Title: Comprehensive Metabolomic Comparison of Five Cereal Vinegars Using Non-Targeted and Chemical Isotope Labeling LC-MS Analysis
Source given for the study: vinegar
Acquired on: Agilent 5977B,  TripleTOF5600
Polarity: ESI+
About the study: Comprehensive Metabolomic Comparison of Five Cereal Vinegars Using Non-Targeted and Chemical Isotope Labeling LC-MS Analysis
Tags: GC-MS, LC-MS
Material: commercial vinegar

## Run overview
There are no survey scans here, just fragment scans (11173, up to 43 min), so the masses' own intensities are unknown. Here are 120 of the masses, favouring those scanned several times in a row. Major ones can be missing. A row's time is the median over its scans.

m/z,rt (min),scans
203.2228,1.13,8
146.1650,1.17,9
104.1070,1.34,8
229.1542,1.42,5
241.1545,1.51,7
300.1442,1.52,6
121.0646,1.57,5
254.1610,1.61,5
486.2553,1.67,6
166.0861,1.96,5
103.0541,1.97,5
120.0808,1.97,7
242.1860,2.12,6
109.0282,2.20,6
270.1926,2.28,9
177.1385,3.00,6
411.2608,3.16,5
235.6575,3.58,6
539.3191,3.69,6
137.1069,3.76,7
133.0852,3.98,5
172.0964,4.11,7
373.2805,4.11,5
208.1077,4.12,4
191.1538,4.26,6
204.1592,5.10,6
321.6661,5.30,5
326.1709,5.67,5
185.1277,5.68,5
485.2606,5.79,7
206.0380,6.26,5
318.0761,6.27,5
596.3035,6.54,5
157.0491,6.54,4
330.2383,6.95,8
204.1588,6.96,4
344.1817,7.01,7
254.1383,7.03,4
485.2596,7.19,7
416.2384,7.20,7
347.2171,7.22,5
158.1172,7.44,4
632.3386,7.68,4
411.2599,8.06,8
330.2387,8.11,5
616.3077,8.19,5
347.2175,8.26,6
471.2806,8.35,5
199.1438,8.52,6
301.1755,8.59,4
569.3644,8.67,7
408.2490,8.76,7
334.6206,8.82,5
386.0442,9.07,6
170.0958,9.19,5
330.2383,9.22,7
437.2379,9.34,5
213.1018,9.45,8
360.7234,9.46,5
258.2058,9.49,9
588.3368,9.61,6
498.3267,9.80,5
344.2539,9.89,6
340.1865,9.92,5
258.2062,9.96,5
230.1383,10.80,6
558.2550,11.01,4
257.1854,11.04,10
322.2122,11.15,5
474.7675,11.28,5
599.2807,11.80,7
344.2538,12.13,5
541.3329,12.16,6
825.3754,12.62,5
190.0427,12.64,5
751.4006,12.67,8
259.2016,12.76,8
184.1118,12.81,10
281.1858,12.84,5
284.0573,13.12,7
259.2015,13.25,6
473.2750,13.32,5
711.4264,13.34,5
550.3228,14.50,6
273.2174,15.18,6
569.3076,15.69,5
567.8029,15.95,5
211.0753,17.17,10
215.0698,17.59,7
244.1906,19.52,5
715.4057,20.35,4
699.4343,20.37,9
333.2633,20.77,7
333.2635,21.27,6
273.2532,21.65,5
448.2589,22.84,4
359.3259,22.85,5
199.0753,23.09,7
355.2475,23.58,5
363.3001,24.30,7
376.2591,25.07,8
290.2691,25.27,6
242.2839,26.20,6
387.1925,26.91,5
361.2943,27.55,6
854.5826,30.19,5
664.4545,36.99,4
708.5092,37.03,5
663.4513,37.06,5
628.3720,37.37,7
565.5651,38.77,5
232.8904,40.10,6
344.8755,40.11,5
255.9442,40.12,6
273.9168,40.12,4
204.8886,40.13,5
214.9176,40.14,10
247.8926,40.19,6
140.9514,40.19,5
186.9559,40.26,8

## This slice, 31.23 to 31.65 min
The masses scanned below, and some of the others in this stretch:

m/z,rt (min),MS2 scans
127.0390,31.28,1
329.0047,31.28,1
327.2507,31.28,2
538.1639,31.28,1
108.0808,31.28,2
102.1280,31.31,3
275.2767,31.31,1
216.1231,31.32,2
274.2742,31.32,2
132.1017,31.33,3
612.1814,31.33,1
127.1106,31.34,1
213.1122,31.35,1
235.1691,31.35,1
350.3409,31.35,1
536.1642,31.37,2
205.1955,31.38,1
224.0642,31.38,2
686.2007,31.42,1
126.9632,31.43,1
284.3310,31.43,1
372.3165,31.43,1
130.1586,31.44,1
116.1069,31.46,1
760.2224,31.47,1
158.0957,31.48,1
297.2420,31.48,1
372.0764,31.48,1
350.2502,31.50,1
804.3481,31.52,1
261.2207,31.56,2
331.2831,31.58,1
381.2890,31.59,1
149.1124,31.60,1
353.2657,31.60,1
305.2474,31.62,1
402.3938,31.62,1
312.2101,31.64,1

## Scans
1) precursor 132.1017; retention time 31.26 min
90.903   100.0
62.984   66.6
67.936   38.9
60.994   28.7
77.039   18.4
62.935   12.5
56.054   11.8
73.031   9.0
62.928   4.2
Ion formula C6H14NO2+; adduct and structure open. Much of the strong signal is not assigned to this ion.

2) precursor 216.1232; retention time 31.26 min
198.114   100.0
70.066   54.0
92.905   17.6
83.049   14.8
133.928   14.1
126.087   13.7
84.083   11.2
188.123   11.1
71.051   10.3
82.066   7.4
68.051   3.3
Losses from the precursor: H2O to 198.114, C5H8O4 to 84.083, C6H10O4 to 70.066. Candidate ion formulas, none certain: C10H18NO4+, score 0.93. The first would be C10H17NO4 as [M+H]+. Under C10H18NO4+: assigned product ions: 198.114 C10H16NO3+, 83.049 C5H7O+, 82.066 C5H8N+, 70.066 C4H8N+. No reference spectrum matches.

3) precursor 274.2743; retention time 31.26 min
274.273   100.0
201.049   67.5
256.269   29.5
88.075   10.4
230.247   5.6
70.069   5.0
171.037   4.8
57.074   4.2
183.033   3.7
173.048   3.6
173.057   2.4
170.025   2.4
Best ion formula, uncertain: C16H36NO2+. The call may need more than this one scan.

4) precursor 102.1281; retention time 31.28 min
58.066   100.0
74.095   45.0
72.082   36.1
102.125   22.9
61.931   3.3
Likely formula C6H15N ([M+H]+, ion C6H16N+). Class: Organonitrogen compounds.
Annotated peaks:
  72.082 C4H10N+
  58.066 C3H8N+
Ranked candidates for C6H15N [M+H]+:
  Triethylamine, CCN(CC)CC (45%)
  other (55%)

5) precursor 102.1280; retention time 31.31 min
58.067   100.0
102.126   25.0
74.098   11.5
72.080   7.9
Ion formula C6H16N+; adduct and structure open. This scan alone may not settle the call. Much of the strong signal is not assigned to this ion.

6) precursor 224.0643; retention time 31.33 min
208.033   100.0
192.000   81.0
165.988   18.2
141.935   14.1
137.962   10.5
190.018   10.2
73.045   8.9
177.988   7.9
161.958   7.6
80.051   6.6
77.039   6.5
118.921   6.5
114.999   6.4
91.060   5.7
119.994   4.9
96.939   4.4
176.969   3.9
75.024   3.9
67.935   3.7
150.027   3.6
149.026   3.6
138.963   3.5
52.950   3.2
No confident formula. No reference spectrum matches.

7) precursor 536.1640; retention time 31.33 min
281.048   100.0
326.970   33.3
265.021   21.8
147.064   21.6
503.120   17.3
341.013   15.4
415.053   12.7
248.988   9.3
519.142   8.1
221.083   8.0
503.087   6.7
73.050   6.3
Reads as siloxane background ion.

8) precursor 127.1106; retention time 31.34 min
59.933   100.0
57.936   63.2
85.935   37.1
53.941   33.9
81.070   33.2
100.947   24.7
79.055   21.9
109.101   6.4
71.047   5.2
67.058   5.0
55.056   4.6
Best ion formula, uncertain: C8H15O+. The call may need more than this one scan. Much of the strong signal is not assigned to this ion.

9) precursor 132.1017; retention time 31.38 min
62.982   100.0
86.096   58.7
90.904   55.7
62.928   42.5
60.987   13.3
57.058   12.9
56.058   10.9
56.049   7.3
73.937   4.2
Ion formula C6H14NO2+; adduct and structure open. This scan alone may not settle the call. Much of the strong signal is not assigned to this ion.

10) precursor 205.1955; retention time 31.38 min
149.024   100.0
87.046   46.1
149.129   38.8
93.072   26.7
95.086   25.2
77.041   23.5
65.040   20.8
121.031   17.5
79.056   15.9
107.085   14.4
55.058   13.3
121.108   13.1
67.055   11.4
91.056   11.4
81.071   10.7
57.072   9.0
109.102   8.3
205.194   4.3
Ion formula C15H25+; adduct and structure open. Much of the strong signal is not assigned to this ion.

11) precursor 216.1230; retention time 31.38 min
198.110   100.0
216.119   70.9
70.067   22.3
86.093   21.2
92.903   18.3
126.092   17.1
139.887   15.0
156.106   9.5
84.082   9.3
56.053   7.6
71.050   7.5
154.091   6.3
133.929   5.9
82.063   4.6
Small ions: 126.092 C7H12NO+, 84.082 C5H10N+. No confident formula. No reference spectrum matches.

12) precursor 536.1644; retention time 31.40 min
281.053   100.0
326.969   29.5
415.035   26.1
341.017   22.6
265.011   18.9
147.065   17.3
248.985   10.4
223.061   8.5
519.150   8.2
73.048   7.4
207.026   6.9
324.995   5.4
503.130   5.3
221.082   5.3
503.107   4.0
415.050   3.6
Reads as siloxane background ion.

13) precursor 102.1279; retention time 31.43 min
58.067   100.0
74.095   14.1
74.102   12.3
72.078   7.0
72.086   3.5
Ion formula C6H16N+; adduct and structure open. This scan alone may not settle the call. Much of the strong signal is not assigned to this ion.

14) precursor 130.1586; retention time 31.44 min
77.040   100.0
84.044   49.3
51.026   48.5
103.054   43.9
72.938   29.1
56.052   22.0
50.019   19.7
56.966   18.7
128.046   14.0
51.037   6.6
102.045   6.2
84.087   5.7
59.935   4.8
Ion formula C8H20N+; adduct and structure open. Much of the strong signal is not assigned to this ion.

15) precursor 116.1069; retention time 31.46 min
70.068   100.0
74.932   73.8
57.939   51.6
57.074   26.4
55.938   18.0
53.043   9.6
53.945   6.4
Best ion formula, uncertain: C6H14NO+. Much of the strong signal is not assigned to this ion.

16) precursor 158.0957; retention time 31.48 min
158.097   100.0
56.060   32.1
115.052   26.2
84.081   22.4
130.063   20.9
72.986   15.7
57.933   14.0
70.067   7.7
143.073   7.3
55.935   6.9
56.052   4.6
Best ion formula, uncertain: C11H12N+.

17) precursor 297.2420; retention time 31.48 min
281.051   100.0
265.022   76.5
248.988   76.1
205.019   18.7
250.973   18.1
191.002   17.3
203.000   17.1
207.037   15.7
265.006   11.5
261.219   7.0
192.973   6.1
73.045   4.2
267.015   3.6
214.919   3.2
Reads as siloxane background ion.

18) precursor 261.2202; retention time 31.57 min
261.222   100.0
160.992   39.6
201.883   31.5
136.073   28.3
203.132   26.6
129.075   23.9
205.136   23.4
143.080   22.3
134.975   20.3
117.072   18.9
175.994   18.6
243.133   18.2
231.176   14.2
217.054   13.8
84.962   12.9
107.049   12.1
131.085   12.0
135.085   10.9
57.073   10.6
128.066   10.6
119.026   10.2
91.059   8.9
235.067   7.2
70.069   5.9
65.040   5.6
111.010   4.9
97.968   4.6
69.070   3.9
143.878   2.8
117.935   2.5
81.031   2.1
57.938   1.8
Small ions: 131.085 C10H11+, 69.070 C5H9+. No confident formula. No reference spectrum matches.

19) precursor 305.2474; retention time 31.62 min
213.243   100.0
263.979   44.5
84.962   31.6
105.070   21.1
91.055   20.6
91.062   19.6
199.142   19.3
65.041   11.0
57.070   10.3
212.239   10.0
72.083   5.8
Small ions: 105.070 C8H9+, 91.055 C7H7+, 57.070 C4H9+. No confident formula. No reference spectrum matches.

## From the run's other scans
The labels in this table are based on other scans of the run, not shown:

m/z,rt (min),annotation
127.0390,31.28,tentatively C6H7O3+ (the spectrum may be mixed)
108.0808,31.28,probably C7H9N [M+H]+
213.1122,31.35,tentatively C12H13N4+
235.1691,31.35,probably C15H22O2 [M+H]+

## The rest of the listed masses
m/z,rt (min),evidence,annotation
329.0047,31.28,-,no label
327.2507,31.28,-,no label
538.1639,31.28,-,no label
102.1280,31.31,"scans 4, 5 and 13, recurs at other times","probably C6H15N [M+H]+ (perhaps background, or a peak's tail)"
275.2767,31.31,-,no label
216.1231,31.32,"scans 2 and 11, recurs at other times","no label (perhaps background, or a peak's tail)"
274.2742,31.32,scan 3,tentatively C16H36NO2+
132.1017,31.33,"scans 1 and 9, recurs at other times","probably C6H14NO2+ (the spectrum may be mixed) (perhaps background, or a peak's tail)"
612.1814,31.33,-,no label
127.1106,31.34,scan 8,tentatively C8H15O+ (the spectrum may be mixed)
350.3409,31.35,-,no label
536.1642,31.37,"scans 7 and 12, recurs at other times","probably a siloxane background ion (perhaps background, or a peak's tail)"
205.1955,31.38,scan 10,probably C15H25+ (the spectrum may be mixed)
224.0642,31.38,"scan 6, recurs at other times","no label (perhaps background, or a peak's tail)"
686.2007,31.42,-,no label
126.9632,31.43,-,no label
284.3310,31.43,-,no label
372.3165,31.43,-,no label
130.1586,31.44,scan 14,probably C8H20N+ (the spectrum may be mixed)
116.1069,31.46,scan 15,tentatively C6H14NO+ (the spectrum may be mixed)
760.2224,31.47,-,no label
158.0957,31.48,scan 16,tentatively C11H12N+
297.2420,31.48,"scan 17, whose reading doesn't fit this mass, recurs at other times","no label (perhaps background, or a peak's tail)"
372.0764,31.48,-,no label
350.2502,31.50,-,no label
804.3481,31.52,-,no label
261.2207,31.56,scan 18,no label
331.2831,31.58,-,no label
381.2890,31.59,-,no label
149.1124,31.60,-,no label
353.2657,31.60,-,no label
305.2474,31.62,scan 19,no label
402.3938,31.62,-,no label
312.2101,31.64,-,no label